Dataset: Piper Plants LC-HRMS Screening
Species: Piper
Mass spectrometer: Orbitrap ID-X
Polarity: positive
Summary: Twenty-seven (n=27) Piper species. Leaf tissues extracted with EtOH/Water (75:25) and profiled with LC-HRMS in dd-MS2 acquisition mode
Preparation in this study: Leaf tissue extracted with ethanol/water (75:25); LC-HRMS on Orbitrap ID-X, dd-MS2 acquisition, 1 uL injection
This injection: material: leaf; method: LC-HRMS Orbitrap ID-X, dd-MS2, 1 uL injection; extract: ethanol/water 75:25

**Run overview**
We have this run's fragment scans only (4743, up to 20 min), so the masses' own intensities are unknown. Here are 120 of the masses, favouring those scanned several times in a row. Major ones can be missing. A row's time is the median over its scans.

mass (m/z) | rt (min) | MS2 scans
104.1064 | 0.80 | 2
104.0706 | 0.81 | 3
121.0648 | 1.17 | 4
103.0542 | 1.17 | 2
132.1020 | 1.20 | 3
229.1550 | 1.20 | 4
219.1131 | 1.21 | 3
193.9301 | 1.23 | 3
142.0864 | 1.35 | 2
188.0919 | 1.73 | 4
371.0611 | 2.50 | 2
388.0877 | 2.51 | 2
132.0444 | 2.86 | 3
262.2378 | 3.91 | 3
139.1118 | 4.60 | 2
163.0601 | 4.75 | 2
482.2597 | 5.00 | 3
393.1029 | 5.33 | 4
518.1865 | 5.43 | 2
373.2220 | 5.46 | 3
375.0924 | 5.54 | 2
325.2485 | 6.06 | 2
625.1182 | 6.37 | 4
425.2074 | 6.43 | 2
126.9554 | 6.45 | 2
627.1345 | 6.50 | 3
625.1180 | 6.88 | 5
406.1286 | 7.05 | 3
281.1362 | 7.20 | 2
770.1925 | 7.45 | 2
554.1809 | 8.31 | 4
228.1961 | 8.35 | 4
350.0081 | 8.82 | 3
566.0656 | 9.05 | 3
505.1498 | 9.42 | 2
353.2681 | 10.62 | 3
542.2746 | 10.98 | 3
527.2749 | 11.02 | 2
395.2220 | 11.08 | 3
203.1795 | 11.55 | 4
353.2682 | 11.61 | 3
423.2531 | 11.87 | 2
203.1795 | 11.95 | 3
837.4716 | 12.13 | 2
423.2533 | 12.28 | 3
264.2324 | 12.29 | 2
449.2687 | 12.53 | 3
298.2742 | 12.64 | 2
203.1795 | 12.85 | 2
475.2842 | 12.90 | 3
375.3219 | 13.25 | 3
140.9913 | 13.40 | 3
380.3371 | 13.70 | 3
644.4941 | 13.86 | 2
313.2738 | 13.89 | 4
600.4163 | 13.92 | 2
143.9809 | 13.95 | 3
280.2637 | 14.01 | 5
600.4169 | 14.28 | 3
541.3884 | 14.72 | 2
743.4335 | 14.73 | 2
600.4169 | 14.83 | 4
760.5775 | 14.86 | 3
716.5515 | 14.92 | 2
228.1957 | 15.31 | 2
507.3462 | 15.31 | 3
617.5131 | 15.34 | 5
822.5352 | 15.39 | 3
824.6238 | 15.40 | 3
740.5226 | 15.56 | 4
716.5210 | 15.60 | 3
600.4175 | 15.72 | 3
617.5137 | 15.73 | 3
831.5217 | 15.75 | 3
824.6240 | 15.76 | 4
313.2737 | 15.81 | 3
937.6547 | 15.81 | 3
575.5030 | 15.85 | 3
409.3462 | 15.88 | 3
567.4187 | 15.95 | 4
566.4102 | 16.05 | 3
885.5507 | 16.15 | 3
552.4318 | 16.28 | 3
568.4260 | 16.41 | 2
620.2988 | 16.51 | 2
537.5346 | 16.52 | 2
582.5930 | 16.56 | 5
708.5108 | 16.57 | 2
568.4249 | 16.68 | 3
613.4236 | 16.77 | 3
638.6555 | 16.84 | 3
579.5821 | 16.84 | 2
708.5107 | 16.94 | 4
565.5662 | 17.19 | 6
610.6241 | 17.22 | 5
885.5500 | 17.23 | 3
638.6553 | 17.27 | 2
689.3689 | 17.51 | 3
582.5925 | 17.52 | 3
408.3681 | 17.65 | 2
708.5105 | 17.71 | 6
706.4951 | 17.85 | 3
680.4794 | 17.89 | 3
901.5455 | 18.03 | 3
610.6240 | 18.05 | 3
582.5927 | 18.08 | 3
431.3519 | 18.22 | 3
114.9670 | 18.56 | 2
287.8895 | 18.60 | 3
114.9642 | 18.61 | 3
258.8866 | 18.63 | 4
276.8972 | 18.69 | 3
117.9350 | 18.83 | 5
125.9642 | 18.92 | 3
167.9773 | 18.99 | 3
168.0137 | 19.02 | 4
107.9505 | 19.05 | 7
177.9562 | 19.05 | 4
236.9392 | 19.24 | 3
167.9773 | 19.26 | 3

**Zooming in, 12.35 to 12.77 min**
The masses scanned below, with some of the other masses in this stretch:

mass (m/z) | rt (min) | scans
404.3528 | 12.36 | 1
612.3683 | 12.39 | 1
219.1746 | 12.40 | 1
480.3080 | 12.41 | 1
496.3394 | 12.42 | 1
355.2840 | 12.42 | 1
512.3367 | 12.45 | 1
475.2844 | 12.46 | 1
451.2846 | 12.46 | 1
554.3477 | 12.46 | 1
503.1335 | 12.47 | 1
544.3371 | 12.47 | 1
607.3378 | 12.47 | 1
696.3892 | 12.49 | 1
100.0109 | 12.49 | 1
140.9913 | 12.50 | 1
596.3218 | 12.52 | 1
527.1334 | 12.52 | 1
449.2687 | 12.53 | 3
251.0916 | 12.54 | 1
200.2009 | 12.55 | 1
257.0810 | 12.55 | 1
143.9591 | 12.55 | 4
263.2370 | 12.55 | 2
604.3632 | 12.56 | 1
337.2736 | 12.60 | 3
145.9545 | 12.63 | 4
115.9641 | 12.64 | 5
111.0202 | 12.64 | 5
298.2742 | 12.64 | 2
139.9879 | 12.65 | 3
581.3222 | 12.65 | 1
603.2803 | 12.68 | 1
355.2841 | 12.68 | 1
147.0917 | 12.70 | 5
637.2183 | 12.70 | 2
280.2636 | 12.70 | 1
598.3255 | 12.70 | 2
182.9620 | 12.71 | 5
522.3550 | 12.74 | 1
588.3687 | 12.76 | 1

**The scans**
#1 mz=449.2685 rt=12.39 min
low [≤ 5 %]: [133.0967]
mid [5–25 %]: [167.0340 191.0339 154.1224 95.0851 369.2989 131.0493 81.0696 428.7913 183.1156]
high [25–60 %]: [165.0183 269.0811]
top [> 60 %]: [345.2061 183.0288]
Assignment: The ion is C29H37O4+. (p = 0.94).
Assigned peaks:
81.0696: C6H9+
95.0851: C7H11+
131.0493: C9H7O+
165.0183: C8H5O4+
167.0340: C8H7O4+
183.1156: C14H15+
191.0339: C10H7O4+
269.0811: C16H13O4+ loss of C13H24
345.2061: C21H29O4+ loss of C8H8

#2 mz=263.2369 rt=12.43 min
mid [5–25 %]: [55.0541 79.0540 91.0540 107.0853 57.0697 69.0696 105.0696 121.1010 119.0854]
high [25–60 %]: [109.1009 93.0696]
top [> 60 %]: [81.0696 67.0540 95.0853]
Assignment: The ion is C18H31O+. (p = 1.00).
Assigned peaks:
55.0541: C4H7+
57.0697: C4H9+
67.0540: C5H7+ loss of C13H24O
69.0696: C5H9+ loss of C13H22O
79.0540: C6H7+ loss of C12H24O
81.0696: C6H9+ loss of C12H22O
91.0540: C7H7+ loss of C11H24O
93.0696: C7H9+ loss of C11H22O
95.0853: C7H11+ loss of C11H20O
105.0696: C8H9+ loss of C10H22O
107.0853: C8H11+ loss of C10H20O
109.1009: C8H13+ loss of C10H18O
119.0854: C9H11+ loss of C9H20O
121.1010: C9H13+ loss of C9H18O

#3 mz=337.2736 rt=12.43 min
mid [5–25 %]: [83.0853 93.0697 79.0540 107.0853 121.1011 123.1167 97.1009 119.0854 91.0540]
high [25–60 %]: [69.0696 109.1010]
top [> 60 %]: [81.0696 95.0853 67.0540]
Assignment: The ion is C21H37O3+. (p = 1.00).
Assigned peaks:
67.0540: C5H7+
69.0696: C5H9+
79.0540: C6H7+
81.0696: C6H9+
83.0853: C6H11+
91.0540: C7H7+
93.0697: C7H9+
95.0853: C7H11+
97.1009: C7H13+
107.0853: C8H11+
109.1010: C8H13+
119.0854: C9H11+
121.1011: C9H13+
123.1167: C9H15+

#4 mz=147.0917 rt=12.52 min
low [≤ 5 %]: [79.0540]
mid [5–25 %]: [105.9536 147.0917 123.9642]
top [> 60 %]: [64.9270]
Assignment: Ion formula probably C9H11N2+. This spectrum alone may not be enough to confirm it. Much of the strong signal is not assigned to this ion.

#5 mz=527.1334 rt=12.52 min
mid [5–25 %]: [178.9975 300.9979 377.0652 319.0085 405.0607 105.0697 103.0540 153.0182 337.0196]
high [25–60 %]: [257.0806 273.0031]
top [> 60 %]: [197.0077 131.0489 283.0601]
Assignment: Ion formula probably C30H23O9+. (p = 0.83).
Assigned peaks:
103.0540: C8H7+
105.0697: C8H9+
131.0489: C9H7O+
153.0182: C7H5O4+
197.0077: C8H5O6+
257.0806: C15H13O4+
283.0601: C16H11O5+
377.0652: C21H13O7+ loss of C9H10O2
405.0607: C22H13O8+ loss of C8H10O

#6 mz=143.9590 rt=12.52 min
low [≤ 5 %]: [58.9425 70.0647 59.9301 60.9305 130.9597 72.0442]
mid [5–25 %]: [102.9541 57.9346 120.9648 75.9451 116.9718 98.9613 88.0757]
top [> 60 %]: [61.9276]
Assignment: Reads as inorganic or metal-containing ion. (p = 0.80)

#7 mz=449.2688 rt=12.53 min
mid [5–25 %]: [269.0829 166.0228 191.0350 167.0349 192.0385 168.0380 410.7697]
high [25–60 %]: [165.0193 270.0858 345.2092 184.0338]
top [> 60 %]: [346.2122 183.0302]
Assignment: The ion is C29H37O4+. A better scan would help confirm this.

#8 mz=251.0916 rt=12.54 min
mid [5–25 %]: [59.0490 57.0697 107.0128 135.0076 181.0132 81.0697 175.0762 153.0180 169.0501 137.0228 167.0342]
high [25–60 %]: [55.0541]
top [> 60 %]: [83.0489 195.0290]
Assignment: Likely formula C13H14O5 ([M+H]+, ion C13H15O5+). (p = 0.93).
Ranked candidates for C13H14O5 [M+H]+:
0.13 Cyclolanceaefolic acid methyl ester, COC(=O)c1cc(O)c2c(c1)C(=O)CC(C)(C)O2
0.09 lanceaefolic acid methyl ester, COC(=O)c1cc(O)c(O)c(C(=O)C=C(C)C)c1
0.08 COC(=O)c1cc(O)cc2c1C(=O)CC(C)(C)O2
0.70 something else
Assigned peaks:
55.0541: C4H7+ loss of C9H8O5
57.0697: C4H9+ loss of C9H6O5
59.0490: C3H7O+ loss of C10H8O4
81.0697: C6H9+ loss of C7H6O5
83.0489: C5H7O+ loss of C8H8O4
137.0228: C7H5O3+ loss of C6H10O2
153.0180: C7H5O4+ loss of C6H10O
167.0342: C8H7O4+ loss of C5H8O
169.0501: C8H9O4+ loss of C5H6O
181.0132: C8H5O5+ loss of C5H10
195.0290: C9H7O5+ loss of C4H8

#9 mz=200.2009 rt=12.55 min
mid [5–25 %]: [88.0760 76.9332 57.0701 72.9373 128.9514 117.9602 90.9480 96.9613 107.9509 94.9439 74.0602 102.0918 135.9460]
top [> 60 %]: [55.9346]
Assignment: Likely formula C12H25NO ([M+H]+, ion C12H26NO+). Much of the strong signal is not assigned to this ion.

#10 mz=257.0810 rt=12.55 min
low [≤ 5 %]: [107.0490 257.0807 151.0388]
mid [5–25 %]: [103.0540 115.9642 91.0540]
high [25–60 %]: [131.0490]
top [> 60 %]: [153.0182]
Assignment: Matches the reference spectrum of Pinocembrin. Formula C15H12O4, ion [M+H]+, structure O=C1CC(c2ccccc2)Oc2cc(O)cc(O)c21.
Assigned peaks:
91.0540: C7H7+ benzyl/tropylium
103.0540: C8H7+ loss of C7H6O4
107.0490: C7H7O+ loss of C8H6O3
131.0490: C9H7O+ loss of C6H6O3
151.0388: C8H7O3+ loss of C7H6O
153.0182: C7H5O4+ loss of C8H8
257.0807: precursor

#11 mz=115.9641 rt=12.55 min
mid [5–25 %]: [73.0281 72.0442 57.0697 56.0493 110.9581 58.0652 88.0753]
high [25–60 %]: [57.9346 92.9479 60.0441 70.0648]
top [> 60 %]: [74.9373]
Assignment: Likely nickel adduct ion: NiC2H4NO+. (p = 0.86)

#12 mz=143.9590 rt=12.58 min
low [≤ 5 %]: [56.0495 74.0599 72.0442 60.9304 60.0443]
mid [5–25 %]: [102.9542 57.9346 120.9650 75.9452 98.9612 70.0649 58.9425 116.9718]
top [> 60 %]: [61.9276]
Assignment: Reads as inorganic or metal-containing ion. (p = 0.80)

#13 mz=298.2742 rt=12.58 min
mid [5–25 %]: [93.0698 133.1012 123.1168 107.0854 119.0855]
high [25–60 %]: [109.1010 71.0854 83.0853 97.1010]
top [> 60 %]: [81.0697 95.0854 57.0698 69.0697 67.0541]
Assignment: The ion is C18H36NO2+. (p = 1.00).
Assigned peaks:
57.0698: C4H9+
67.0541: C5H7+
69.0697: C5H9+
71.0854: C5H11+
81.0697: C6H9+
83.0853: C6H11+
93.0698: C7H9+
95.0854: C7H11+
97.1010: C7H13+
107.0854: C8H11+
109.1010: C8H13+ loss of C10H23NO2
119.0855: C9H11+
123.1168: C9H15+ loss of C9H21NO2
133.1012: C10H13+

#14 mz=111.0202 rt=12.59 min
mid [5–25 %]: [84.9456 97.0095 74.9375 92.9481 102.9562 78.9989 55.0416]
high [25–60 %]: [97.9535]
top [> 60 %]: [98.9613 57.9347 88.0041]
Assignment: Reads as inorganic or metal-containing ion. (p = 0.80)

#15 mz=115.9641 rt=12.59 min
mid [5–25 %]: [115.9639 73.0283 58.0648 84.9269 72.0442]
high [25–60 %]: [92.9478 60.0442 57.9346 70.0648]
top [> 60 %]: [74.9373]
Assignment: Likely nickel adduct ion: NiC2H4NO+. (p = 0.86)

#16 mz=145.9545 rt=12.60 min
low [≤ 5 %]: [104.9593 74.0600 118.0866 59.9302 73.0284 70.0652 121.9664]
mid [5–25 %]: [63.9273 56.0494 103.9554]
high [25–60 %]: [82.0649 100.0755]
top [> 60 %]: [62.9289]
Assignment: Unassigned.

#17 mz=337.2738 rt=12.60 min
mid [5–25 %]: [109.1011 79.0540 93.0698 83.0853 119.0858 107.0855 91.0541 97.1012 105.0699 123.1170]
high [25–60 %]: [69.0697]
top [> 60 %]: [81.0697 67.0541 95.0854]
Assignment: The ion is C21H37O3+. (p = 1.00).
Assigned peaks:
67.0541: C5H7+
69.0697: C5H9+
79.0540: C6H7+
81.0697: C6H9+
83.0853: C6H11+
91.0541: C7H7+
93.0698: C7H9+
95.0854: C7H11+
97.1012: C7H13+
105.0699: C8H9+
107.0855: C8H11+
109.1011: C8H13+
119.0858: C9H11+
123.1170: C9H15+

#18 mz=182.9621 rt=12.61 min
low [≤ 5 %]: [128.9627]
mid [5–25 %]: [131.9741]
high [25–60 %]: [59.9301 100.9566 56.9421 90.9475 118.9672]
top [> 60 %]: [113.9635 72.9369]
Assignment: Reads as inorganic or metal-containing ion. (p = 0.80)

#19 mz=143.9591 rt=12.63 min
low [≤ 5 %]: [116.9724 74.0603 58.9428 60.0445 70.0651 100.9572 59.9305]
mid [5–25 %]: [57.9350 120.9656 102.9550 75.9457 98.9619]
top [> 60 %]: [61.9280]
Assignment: Reads as inorganic or metal-containing ion. (p = 0.80)

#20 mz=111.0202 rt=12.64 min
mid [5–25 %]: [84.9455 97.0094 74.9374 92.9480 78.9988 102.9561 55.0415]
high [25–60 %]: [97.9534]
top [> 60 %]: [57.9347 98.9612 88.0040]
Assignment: Reads as inorganic or metal-containing ion. (p = 0.80)

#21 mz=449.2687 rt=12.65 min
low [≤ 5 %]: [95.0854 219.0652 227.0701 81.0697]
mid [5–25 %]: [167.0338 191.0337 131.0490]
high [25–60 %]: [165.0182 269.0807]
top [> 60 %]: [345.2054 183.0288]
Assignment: The ion is C29H37O4+. (p = 0.94).
Assigned peaks:
95.0854: C7H11+
131.0490: C9H7O+
165.0182: C8H5O4+
167.0338: C8H7O4+
191.0337: C10H7O4+
269.0807: C16H13O4+ loss of C13H24
345.2054: C21H29O4+ loss of C8H8

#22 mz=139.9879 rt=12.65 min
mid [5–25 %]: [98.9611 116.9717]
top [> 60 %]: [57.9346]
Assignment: Reads as inorganic or metal-containing ion. (p = 0.80)

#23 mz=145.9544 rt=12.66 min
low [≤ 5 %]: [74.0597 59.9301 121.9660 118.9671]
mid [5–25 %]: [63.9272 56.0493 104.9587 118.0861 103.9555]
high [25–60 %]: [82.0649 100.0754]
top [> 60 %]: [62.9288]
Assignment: No confident match or formula.

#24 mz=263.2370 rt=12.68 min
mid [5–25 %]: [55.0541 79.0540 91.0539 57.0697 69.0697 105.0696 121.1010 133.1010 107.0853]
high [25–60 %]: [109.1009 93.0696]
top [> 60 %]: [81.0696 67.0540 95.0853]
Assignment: The ion is C18H31O+. (p = 1.00). Class: Fatty Acyls.
Assigned peaks:
55.0541: C4H7+
57.0697: C4H9+
67.0540: C5H7+ loss of C13H24O
69.0697: C5H9+ loss of C13H22O
79.0540: C6H7+ loss of C12H24O
81.0696: C6H9+ loss of C12H22O
91.0539: C7H7+ loss of C11H24O
93.0696: C7H9+ loss of C11H22O
95.0853: C7H11+ loss of C11H20O
105.0696: C8H9+ loss of C10H22O
107.0853: C8H11+ loss of C10H20O
109.1009: C8H13+ loss of C10H18O
121.1010: C9H13+ loss of C9H18O
133.1010: C10H13+ loss of C8H18O

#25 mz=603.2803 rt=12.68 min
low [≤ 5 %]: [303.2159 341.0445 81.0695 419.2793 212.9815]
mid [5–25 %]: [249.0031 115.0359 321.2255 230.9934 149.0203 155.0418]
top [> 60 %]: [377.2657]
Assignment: Tentatively the lipid SQMG 18:2 (C27H48O11S, [M+Na]+). (p = 0.62).
Assigned peaks:
115.0359: C3H8NaO3+
149.0203: C6H6NaO3+
230.9934: C6H8NaO6S+
303.2159: C16H31O5+
321.2255: C16H33O6+
377.2657: C21H38NaO4+

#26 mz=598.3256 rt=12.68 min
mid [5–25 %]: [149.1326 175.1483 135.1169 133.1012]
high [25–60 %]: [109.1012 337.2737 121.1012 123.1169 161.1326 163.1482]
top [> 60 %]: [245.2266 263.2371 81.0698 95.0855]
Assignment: Appears at about the same time as scan 25, and the two masses fit one molecule, C27H48O11S, as [M+Na]+ there and [M+NH4]+ here. Tentatively the lipid SQMG 18:2 (C27H48O11S, [M+NH4]+). (p = 0.57).
Assigned peaks:
81.0698: C6H9+
95.0855: C7H11+
109.1012: C8H13+
121.1012: C9H13+
123.1169: C9H15+
133.1012: C10H13+
135.1169: C10H15+
149.1326: C11H17+
161.1326: C12H17+
163.1482: C12H19+
175.1483: C13H19+
245.2266: C18H29+
263.2371: C18H31O+
337.2737: C21H37O3+

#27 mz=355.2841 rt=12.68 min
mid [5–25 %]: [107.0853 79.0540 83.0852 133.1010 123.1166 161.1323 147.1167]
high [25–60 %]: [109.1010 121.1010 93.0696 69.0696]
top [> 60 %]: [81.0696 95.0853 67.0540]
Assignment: Likely formula C21H38O4 ([M+H]+, ion C21H39O4+). (p = 0.94).
Assigned peaks:
67.0540: C5H7+
69.0696: C5H9+
79.0540: C6H7+
81.0696: C6H9+
83.0852: C6H11+
93.0696: C7H9+
95.0853: C7H11+
107.0853: C8H11+
109.1010: C8H13+
121.1010: C9H13+
123.1166: C9H15+
133.1010: C10H13+
147.1167: C11H15+
161.1323: C12H17+

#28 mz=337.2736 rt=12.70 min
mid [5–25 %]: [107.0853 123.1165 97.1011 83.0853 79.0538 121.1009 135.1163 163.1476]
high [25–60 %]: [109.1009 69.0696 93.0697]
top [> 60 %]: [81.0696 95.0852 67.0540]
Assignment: The ion is C21H37O3+. (p = 1.00).
Assigned peaks:
67.0540: C5H7+
69.0696: C5H9+
79.0538: C6H7+
81.0696: C6H9+
83.0853: C6H11+
93.0697: C7H9+
95.0852: C7H11+
97.1011: C7H13+
107.0853: C8H11+
109.1009: C8H13+
121.1009: C9H13+
123.1165: C9H15+
135.1163: C10H15+
163.1476: C12H19+ loss of C9H18O3

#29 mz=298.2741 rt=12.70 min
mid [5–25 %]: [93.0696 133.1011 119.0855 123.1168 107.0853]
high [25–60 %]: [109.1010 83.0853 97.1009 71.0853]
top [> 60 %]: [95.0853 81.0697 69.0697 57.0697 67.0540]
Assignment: The ion is C18H36NO2+. (p = 1.00).
Assigned peaks:
57.0697: C4H9+
67.0540: C5H7+
69.0697: C5H9+
71.0853: C5H11+
81.0697: C6H9+
83.0853: C6H11+
93.0696: C7H9+
95.0853: C7H11+
97.1009: C7H13+
107.0853: C8H11+
109.1010: C8H13+ loss of C10H23NO2
119.0855: C9H11+
123.1168: C9H15+ loss of C9H21NO2
133.1011: C10H13+

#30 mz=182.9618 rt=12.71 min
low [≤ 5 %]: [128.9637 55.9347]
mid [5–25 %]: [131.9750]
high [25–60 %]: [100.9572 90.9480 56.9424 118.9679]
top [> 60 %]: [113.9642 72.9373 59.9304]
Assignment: Reads as inorganic or metal-containing ion. (p = 0.80)

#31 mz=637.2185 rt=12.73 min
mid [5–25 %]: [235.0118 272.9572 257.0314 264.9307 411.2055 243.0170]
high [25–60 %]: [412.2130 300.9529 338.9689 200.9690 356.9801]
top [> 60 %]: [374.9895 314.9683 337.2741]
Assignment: Not annotated.

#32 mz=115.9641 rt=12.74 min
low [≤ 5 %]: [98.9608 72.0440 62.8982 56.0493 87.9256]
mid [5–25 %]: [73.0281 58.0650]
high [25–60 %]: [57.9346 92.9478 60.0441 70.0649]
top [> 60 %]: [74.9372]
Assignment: Likely nickel adduct ion: NiC2H4NO+. (p = 0.86)

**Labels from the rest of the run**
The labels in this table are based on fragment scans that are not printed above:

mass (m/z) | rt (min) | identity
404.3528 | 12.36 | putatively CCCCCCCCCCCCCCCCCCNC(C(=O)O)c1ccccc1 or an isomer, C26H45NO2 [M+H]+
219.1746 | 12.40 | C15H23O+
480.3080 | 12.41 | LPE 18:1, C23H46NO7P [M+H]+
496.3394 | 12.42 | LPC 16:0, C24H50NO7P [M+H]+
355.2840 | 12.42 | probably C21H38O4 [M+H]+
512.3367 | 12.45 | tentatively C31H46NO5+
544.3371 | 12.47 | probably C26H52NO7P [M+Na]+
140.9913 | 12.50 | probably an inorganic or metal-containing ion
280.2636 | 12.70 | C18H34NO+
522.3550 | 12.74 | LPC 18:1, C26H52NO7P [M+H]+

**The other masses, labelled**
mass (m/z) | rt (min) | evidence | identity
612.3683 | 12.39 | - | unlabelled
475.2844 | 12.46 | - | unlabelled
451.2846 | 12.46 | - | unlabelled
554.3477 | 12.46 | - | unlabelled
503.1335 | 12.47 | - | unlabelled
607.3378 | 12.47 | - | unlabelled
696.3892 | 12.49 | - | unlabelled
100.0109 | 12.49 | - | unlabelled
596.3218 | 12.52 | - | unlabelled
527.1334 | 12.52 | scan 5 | tentatively C30H23O9+
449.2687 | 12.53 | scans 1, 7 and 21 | C29H37O4+
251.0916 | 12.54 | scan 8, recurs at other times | probably C13H14O5 [M+H]+ (perhaps background, or a peak's tail)
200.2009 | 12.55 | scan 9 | probably C12H25NO [M+H]+ (the spectrum may be mixed)
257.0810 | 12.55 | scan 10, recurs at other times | putatively Pinocembrin, C15H12O4 [M+H]+ (perhaps background, or a peak's tail)
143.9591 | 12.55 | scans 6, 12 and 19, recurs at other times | probably an inorganic or metal-containing ion (perhaps background, or a peak's tail)
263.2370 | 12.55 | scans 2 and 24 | C18H31O+
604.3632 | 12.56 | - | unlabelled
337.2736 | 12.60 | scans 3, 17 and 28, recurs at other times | C21H37O3+ (perhaps background, or a peak's tail)
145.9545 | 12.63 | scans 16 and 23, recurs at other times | unlabelled (perhaps background, or a peak's tail)
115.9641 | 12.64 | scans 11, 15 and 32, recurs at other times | probably a nickel adduct ion (perhaps background, or a peak's tail)
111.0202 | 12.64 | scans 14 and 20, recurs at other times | probably an inorganic or metal-containing ion (perhaps background, or a peak's tail)
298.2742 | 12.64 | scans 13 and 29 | C18H36NO2+
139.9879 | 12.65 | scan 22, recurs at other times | probably an inorganic or metal-containing ion (perhaps background, or a peak's tail)
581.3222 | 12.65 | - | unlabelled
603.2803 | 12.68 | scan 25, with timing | probably [M+Na]+ of the molecule that gives 598.3255 (tentatively SQMG 18:2)
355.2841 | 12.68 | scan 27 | probably C21H38O4 [M+H]+
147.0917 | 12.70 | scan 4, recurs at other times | tentatively C9H11N2+ (the spectrum may be mixed) (perhaps background, or a peak's tail)
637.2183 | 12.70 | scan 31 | unlabelled
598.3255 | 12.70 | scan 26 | tentatively SQMG 18:2, C27H48O11S [M+NH4]+
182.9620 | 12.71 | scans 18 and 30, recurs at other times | probably an inorganic or metal-containing ion (perhaps background, or a peak's tail)
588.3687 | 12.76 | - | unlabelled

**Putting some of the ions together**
- At 12.70 min, 2 masses probably come from one molecule, tentatively SQMG 18:2 (C27H48O11S): 598.3255 [M+NH4]+ and 603.2803 [M+Na]+.